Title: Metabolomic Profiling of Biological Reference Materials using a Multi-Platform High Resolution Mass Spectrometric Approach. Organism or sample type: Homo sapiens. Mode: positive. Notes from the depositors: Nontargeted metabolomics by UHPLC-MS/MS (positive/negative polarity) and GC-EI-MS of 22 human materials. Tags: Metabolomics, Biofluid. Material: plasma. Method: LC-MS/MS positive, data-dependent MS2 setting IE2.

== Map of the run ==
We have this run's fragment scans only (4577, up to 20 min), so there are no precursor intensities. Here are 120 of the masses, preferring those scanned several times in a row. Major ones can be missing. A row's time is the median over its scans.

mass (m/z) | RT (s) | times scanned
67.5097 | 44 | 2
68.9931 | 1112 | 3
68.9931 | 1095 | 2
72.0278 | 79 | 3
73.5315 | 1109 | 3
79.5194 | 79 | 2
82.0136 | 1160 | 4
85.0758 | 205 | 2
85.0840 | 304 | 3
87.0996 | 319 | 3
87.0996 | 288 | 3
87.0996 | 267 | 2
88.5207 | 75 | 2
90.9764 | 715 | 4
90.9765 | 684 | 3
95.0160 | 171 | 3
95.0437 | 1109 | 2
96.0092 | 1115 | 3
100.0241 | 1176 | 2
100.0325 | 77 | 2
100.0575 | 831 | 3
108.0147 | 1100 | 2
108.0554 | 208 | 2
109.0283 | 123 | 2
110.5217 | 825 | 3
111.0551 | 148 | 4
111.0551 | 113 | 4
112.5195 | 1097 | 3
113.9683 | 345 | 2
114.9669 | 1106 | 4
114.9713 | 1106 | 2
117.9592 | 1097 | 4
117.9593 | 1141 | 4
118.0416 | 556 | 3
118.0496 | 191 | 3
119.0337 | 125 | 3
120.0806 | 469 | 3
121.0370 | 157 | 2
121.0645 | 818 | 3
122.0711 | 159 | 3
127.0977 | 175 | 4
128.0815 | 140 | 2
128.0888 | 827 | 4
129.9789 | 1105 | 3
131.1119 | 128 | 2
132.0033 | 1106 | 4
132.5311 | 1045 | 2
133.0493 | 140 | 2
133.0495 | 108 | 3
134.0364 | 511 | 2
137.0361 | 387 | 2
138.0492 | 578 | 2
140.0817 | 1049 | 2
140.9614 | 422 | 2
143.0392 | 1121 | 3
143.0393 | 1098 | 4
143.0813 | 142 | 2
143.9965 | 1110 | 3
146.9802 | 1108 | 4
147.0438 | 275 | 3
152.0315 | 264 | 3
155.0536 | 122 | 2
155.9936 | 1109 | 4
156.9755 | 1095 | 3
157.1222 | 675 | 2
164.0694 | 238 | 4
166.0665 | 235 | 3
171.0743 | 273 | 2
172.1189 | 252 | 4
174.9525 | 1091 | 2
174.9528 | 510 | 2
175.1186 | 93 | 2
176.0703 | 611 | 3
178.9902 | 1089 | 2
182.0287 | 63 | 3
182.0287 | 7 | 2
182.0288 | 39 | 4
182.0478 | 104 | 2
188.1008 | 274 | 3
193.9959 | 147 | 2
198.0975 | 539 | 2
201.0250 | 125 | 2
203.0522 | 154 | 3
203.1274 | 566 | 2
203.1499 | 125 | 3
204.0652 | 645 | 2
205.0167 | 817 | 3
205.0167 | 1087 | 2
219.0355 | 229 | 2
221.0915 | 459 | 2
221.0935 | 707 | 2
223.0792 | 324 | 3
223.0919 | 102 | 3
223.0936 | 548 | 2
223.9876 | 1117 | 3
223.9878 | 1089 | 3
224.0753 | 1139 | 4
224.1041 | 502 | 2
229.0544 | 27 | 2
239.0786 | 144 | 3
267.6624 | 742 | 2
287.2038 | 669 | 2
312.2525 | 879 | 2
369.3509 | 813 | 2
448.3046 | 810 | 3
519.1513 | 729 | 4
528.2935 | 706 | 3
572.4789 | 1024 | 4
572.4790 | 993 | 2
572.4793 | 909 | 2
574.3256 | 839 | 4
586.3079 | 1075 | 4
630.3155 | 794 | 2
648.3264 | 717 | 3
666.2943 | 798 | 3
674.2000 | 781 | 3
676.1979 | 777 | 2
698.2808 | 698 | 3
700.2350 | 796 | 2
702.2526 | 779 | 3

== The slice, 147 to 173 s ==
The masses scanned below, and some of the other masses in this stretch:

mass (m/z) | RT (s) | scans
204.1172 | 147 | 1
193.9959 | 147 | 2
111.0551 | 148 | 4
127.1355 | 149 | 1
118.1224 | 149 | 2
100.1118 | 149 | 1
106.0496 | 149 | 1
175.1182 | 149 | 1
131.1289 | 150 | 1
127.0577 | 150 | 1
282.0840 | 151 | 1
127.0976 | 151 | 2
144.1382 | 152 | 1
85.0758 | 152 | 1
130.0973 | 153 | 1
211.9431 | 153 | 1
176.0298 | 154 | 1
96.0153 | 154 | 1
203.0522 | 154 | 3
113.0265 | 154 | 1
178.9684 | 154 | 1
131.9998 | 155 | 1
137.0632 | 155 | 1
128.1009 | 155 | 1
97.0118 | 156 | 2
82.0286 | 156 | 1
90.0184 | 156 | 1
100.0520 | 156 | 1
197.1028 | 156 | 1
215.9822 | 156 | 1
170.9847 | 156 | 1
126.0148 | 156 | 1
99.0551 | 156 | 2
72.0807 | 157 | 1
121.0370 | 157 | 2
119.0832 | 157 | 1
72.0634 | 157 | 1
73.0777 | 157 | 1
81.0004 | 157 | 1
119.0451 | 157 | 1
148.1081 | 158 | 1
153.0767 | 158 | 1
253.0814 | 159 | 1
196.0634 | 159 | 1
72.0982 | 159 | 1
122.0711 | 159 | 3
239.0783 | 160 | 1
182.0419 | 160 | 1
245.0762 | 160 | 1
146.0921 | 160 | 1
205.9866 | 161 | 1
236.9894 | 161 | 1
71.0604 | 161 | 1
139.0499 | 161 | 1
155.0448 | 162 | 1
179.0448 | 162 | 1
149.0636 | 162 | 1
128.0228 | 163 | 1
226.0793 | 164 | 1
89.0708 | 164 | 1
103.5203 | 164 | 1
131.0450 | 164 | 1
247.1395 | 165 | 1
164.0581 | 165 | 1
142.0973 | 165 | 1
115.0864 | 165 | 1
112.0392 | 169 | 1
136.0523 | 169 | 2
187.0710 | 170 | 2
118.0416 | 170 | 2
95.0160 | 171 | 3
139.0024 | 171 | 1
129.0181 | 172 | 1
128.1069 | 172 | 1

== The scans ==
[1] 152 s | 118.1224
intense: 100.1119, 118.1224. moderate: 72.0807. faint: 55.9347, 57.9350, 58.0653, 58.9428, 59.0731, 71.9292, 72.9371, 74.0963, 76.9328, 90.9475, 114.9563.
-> Ion formula C6H16NO+; adduct and structure open. Class: Organonitrogen compounds.
Peaks:
- 58.0653 = C3H8N+ (loss of C3H8O)
- 72.0807 = C4H10N+ (loss of C2H6O)
- 74.0963 = C4H12N+ (loss of C2H4O)
- 100.1119 = C6H14N+ (loss of H2O)
- 118.1224 = C6H16NO+ precursor
Ranked candidates for C6H15NO [M+H]+:
- N,N-Diethylethanolamine, CCN(CC)CCO, p=0.33
- none of these, p=0.67

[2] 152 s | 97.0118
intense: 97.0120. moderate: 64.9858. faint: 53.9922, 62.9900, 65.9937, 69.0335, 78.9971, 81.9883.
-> Losses from the precursor: CH4O to 64.9858. No formula scored well. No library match.

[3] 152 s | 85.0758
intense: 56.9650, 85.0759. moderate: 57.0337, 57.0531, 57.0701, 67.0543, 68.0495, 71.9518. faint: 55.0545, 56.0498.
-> Losses from the precursor: NH3 to 68.0495. Small ions: 68.0495 C4H6N+, 57.0701 C4H9+, 56.0498 C3H6N+. No formula scored well. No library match.

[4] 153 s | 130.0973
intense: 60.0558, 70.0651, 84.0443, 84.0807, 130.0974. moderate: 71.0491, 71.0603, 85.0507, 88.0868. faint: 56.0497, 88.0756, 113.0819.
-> Ion formula C5H12N3O+; adduct and structure open. May be an in-source fragment.
Peaks:
- 56.0497 = C3H6N+ (loss of C2H6N2O)
- 70.0651 = C4H8N+ (loss of CH4N2O)
- 71.0491 = C4H7O+ (loss of CH5N3)
- 71.0603 = C3H7N2+ (loss of C2H5NO)
- 84.0443 = C4H6NO+ (loss of CH6N2)
- 88.0868 = C3H10N3+ (loss of C2H2O)
- 130.0974 = C5H12N3O+ precursor

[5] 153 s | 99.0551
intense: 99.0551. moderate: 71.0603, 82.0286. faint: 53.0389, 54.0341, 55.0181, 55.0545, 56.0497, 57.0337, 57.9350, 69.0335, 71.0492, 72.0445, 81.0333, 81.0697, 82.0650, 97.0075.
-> Ion formula C4H7N2O+; adduct and structure open.
Peaks:
- 54.0341 = C3H4N+ (loss of CH3NO)
- 55.0181 = C3H3O+ (loss of CH4N2)
- 57.0337 = C3H5O+ (loss of CH2N2)
- 71.0603 = C3H7N2+ (loss of CO)
- 72.0445 = C3H6NO+ (loss of HCN)
- 82.0286 = C4H4NO+ (loss of NH3)
- 99.0551 = C4H7N2O+ precursor

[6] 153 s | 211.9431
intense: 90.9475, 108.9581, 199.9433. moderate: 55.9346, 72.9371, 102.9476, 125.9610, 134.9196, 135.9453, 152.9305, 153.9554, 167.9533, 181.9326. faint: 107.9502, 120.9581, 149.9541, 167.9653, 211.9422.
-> Reads as inorganic or metal-containing ion.

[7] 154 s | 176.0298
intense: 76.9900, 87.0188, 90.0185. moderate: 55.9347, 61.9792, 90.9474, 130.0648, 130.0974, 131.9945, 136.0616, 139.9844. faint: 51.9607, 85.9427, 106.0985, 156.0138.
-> Tentative composition C4H6N3O5+. A better scan would help confirm this.

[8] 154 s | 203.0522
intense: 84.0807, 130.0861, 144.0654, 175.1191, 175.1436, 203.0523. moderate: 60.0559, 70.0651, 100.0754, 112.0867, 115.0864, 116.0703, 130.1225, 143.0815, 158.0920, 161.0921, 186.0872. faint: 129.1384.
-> No formula scored well. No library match.

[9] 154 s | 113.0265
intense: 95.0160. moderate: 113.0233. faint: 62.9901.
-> Tentative composition C2H9O3S+.
Peaks:
- 62.9901 = CH3OS+
- 95.0160 = C2H7O2S+ (loss of H2O)
Ranked candidates for C2H8O3S [M+H]+:
- CCS(O)(O)O, p=0.37
- COS(C)(O)O, p=0.07
- CS(C)(=O)(O)O, p=0.04
- none of these, p=0.52

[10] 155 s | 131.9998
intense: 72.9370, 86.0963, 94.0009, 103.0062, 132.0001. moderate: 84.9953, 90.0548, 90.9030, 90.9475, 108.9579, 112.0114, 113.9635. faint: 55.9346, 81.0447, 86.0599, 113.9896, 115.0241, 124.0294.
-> No formula scored well. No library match.

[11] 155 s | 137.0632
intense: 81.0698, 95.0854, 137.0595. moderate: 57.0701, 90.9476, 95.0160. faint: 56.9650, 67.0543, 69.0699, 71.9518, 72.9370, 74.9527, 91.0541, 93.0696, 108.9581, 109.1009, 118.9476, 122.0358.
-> Losses from the precursor: C3H6 to 95.0160. Small ions: 57.0701 C4H9+. No formula scored well. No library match.

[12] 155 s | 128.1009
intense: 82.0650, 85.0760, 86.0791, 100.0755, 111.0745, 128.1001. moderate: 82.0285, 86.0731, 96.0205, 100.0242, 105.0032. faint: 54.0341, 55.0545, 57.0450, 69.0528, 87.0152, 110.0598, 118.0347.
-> Ion formula C5H11N4+; adduct and structure open. What was isolated is the M+1 isotope of that ion.

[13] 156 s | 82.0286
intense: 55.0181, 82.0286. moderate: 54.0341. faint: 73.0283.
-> Ion formula C4H4NO+; adduct and structure open.
Peaks:
- 54.0341 = C3H4N+ (loss of CO)
- 55.0181 = C3H3O+ (loss of HCN)
- 82.0286 = C4H4NO+ precursor

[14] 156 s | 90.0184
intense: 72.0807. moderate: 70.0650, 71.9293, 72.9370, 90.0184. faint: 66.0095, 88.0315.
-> Tentative composition C2H4NO3+. Much of the strong signal is not assigned to this ion.

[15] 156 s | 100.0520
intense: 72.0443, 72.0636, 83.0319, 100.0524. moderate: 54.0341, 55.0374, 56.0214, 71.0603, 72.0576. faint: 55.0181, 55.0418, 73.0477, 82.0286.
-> Losses from the precursor: CO to 72.0576. Small ions: 72.0443 C3H6NO+, 55.0181 C3H3O+, 54.0341 C3H4N+. No formula scored well. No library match.

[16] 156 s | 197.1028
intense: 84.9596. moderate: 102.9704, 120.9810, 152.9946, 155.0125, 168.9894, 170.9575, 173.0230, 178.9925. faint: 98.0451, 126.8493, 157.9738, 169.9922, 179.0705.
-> Tentative composition C8H13N4O2+. A better scan would help confirm this. Much of the strong signal is not assigned to this ion.

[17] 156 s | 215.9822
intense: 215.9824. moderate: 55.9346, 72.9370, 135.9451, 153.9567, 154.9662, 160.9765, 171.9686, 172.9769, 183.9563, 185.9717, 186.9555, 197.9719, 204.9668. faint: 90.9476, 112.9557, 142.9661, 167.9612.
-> Reads as inorganic or metal-containing ion.

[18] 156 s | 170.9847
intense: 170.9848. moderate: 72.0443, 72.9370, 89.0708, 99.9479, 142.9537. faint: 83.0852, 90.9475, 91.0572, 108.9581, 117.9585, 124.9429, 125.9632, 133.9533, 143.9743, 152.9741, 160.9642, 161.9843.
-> Reads as inorganic or metal-containing ion.

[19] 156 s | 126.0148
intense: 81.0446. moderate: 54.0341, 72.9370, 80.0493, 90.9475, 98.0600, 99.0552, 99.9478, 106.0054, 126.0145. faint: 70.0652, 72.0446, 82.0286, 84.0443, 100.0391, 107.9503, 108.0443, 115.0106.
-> Small ions: 54.0341 C3H4N+. No formula scored well. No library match.

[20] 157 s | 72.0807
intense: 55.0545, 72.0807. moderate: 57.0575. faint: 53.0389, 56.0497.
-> Ion formula C4H10N+; adduct and structure open.
Peaks:
- 55.0545 = C4H7+ (loss of NH3)
- 56.0497 = C3H6N+ (loss of CH4)
- 72.0807 = C4H10N+ precursor

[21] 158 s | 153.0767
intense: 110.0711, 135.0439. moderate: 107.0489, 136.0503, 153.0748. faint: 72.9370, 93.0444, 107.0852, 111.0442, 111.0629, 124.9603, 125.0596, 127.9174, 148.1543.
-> Likely formula C6H8N4O ([M+H]+, ion C6H9N4O+).
Peaks:
- 93.0444 = C5H5N2+ (loss of CH4N2O)
- 110.0711 = C5H8N3+ (loss of HNCO)
- 136.0503 = C6H6N3O+ (loss of NH3)
Ranked candidates for C6H8N4O [M+H]+:
- pyrazin-2-ylmethylurea, NC(=O)NCc1cnccn1, p=0.22
- none of these, p=0.78

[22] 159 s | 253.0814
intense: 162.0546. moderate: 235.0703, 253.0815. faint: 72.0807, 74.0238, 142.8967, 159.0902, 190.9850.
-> Tentative composition C11H13N2O5+.
Peaks:
- 74.0238 = C2H4NO2+
- 162.0546 = C9H8NO2+ (loss of C2H5NO3)
- 235.0703 = C11H11N2O4+ (loss of H2O)
- 253.0815 = C11H13N2O5+ precursor

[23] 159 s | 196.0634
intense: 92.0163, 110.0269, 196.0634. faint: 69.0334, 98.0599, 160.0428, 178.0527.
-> Likely formula C6H13NO4S ([M+H]+, ion C6H14NO4S+).
Peaks:
- 69.0334 = C4H5O+
- 92.0163 = C2H6NOS+
- 98.0599 = C5H8NO+
- 110.0269 = C2H8NO2S+ (loss of C4H6O2)
- 160.0428 = C6H10NO2S+ (loss of 2 H2O)
- 178.0527 = C6H12NO3S+ (loss of H2O)
- 196.0634 = C6H14NO4S+ precursor
Ranked candidates for C6H13NO4S [M+H]+:
- CC(CC(=O)O)S(=O)(=O)CCN (in silico), p=0.14
- none of these, p=0.86

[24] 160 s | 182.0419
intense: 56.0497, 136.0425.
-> Ion formula C6H9NNaO4+; adduct and structure open. This ion alone may not settle the call.
Peaks:
- 56.0497 = C3H6N+

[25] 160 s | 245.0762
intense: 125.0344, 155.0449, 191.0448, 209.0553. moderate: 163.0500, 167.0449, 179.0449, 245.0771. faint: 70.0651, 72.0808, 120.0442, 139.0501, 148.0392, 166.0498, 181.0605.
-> Neutral formula C9H12N2O6 ([M+H]+); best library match Pseudouridine, SMILES OCC1OC(c2cnc(O)nc2O)C(O)C1O. Stereochemistry is not determined.
Peaks:
- 120.0442 = C7H6NO+
- 125.0344 = C5H5N2O2+
- 139.0501 = C6H7N2O2+
- 148.0392 = C8H6NO2+
- 155.0449 = C6H7N2O3+ (loss of C3H6O3)
- 163.0500 = C8H7N2O2+
- 166.0498 = C8H8NO3+ (loss of CH5NO3)
- 167.0449 = C7H7N2O3+ (loss of C2H6O3)
- 179.0449 = C8H7N2O3+
- 181.0605 = C8H9N2O3+ (loss of CH2O2 + H2O)
- 191.0448 = C9H7N2O3+ (loss of 3 H2O)
- 209.0553 = C9H9N2O4+ (loss of 2 H2O)
- 245.0771 = C9H13N2O6+ precursor

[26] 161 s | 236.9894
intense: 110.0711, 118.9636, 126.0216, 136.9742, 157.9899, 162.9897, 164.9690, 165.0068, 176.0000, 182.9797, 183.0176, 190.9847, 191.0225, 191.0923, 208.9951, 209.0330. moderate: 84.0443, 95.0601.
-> Losses from the precursor: CO to 208.9951, CH2O2 to 190.9847, C2H2O3 to 162.9897. Small ions: 84.0443 C4H6NO+. Commonly read as 84.0443 (glutamate or glutamine fragment), though other structures fit. No formula scored well. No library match.

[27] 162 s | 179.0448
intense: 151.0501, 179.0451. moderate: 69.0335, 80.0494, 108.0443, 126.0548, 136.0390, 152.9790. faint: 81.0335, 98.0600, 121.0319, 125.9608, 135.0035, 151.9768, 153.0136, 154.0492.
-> Ion formula C8H7N2O3+; adduct and structure open.
Peaks:
- 69.0335 = C4H5O+
- 80.0494 = C5H6N+ (loss of C3HNO3)
- 108.0443 = C6H6NO+ (loss of C2HNO2)
- 136.0390 = C7H6NO2+ (loss of HNCO)
- 151.0501 = C7H7N2O2+ (loss of CO)
- 179.0451 = C8H7N2O3+ precursor
Ranked candidates:
- 4-(2,4-dioxo-1H-pyrimidin-5-yl)but-3-enoic acid, O=C(O)CC=Cc1c[nH]c(=O)[nH]c1=O as [M+H-H2O]+, p=0.15
- 3-(2,4-dioxo-1H-pyrimidin-5-yl)-2-methylprop-2-enoic acid, CC(=Cc1c[nH]c(=O)[nH]c1=O)C(=O)O as [M+H-H2O]+, p=0.04
- 5-(2-furanylmethylidene)imidazolidine-2,4-dione, O=C1NC(=O)C(=Cc2ccco2)N1 as [M+H]+, p=0.03
- none of these, p=0.78

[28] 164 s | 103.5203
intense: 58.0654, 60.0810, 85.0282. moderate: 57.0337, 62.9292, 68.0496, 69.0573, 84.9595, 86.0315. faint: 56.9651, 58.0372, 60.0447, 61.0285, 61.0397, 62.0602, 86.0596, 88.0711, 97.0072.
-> No formula scored well. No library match.

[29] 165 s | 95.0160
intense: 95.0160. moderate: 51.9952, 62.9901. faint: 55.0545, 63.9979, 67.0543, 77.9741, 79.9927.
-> Ion formula C2H7O2S+; adduct and structure open. Class: Sulfonyls.
Peaks:
- 62.9901 = CH3OS+ (loss of CH4O)
- 95.0160 = C2H7O2S+ precursor

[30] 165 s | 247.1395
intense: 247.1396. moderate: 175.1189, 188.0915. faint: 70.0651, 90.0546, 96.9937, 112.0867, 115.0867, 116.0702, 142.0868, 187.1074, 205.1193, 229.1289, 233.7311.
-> Likely formula C9H18N4O4 ([M+H]+, ion C9H19N4O4+). Class: Carboxylic acids and derivatives.
Peaks:
- 70.0651 = C4H8N+
- 90.0546 = C3H8NO2+
- 112.0867 = C5H10N3+
- 115.0867 = C5H11N2O+
- 116.0702 = C5H10NO2+
- 142.0868 = C7H12NO2+
- 175.1189 = C6H15N4O2+ (loss of C3H4O2)
- 187.1074 = C8H15N2O3+ (loss of CH4N2O)
- 188.0915 = C8H14NO4+ (loss of CH5N3)
- 229.1289 = C9H17N4O3+ (loss of H2O)
- 247.1396 = C9H19N4O4+ precursor
Ranked candidates for C9H18N4O4 [M+H]+:
- CC(O)C(=O)NC(CCCNC(=N)N)C(=O)O (in silico), p=0.19
- none of these, p=0.81

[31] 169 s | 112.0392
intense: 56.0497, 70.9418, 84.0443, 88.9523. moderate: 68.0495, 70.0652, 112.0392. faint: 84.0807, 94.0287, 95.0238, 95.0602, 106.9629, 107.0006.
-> Ion formula C5H6NO2+; adduct and structure open.
Peaks:
- 56.0497 = C3H6N+ (loss of C2O2)
- 68.0495 = C4H6N+ (loss of CO2)
- 84.0443 = C4H6NO+ (loss of CO)
- 112.0392 = C5H6NO2+ precursor
Ranked candidates:
- 5-hydroxy-1H-pyrrole-2-carbaldehyde, O=Cc1ccc(O)[nH]1 as [M+H]+, p=0.10
- 3-hydroxy-1H-pyrrole-2-carbaldehyde, O=Cc1[nH]ccc1O as [M+H]+, p=0.08
- Pyroglutamic acid, O=C1CCC(C(=O)O)N1 as [M+H-H2O]+, p=0.06
- 5-imino-4-methylfuran-2-one, CC1=CC(=O)OC1=N as [M+H]+, p=0.04
- none of these, p=0.72

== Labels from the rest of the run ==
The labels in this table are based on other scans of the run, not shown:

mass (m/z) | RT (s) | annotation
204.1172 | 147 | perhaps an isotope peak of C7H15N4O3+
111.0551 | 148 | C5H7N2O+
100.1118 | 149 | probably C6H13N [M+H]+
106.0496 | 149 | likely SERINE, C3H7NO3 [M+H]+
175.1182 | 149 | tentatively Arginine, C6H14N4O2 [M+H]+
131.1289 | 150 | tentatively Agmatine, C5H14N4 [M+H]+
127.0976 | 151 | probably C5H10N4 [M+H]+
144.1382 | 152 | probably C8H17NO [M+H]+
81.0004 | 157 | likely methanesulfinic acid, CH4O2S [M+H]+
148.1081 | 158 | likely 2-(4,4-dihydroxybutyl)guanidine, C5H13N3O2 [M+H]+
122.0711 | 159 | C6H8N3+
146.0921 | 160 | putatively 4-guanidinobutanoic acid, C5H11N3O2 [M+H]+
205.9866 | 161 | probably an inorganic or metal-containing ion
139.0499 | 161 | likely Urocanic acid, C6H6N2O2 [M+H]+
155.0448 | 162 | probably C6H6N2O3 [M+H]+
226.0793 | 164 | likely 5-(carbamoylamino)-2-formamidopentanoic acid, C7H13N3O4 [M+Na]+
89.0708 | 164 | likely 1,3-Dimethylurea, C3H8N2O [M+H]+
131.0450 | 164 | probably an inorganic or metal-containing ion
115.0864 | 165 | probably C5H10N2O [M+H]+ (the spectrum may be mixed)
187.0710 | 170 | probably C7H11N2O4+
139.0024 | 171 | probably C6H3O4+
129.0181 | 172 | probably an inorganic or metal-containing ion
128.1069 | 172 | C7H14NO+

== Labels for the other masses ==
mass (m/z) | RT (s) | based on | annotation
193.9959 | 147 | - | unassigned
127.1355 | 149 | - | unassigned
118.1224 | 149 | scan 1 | C6H16NO+
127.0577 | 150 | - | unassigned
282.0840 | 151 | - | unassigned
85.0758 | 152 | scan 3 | unassigned
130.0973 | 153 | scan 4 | C5H12N3O+
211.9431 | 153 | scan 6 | probably an inorganic or metal-containing ion
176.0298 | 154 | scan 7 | tentatively C4H6N3O5+
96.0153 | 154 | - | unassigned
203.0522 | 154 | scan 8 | unassigned
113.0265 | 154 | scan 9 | tentatively C2H9O3S+
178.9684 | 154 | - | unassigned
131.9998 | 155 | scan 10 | unassigned
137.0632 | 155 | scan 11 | unassigned
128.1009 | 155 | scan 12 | perhaps an isotope peak of C5H11N4+
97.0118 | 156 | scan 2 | unassigned
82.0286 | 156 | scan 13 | C4H4NO+
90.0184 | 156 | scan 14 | tentatively C2H4NO3+ (the spectrum may be mixed)
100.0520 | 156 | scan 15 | unassigned
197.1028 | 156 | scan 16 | tentatively C8H13N4O2+ (the spectrum may be mixed)
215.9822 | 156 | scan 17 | probably an inorganic or metal-containing ion
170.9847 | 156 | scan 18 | probably an inorganic or metal-containing ion
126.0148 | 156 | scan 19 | unassigned
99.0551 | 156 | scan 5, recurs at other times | C4H7N2O+ (perhaps background, or a peak's tail)
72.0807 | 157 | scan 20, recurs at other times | C4H10N+ (perhaps background, or a peak's tail)
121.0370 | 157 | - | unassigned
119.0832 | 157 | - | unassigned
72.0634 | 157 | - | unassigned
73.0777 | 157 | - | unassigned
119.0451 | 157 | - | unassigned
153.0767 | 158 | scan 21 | probably C6H8N4O [M+H]+
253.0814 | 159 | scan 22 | tentatively C11H13N2O5+
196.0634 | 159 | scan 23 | probably C6H13NO4S [M+H]+
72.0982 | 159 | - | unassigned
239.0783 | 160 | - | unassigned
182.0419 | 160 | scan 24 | probably C6H9NNaO4+
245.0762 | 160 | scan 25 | putatively Pseudouridine, C9H12N2O6 [M+H]+
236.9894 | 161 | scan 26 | unassigned
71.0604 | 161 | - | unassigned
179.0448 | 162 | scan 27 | C8H7N2O3+
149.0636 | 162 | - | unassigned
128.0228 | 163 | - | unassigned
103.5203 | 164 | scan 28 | unassigned
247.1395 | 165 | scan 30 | probably C9H18N4O4 [M+H]+
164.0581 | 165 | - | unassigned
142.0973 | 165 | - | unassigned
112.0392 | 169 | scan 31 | C5H6NO2+
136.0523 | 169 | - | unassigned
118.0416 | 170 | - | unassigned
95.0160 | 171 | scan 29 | C2H7O2S+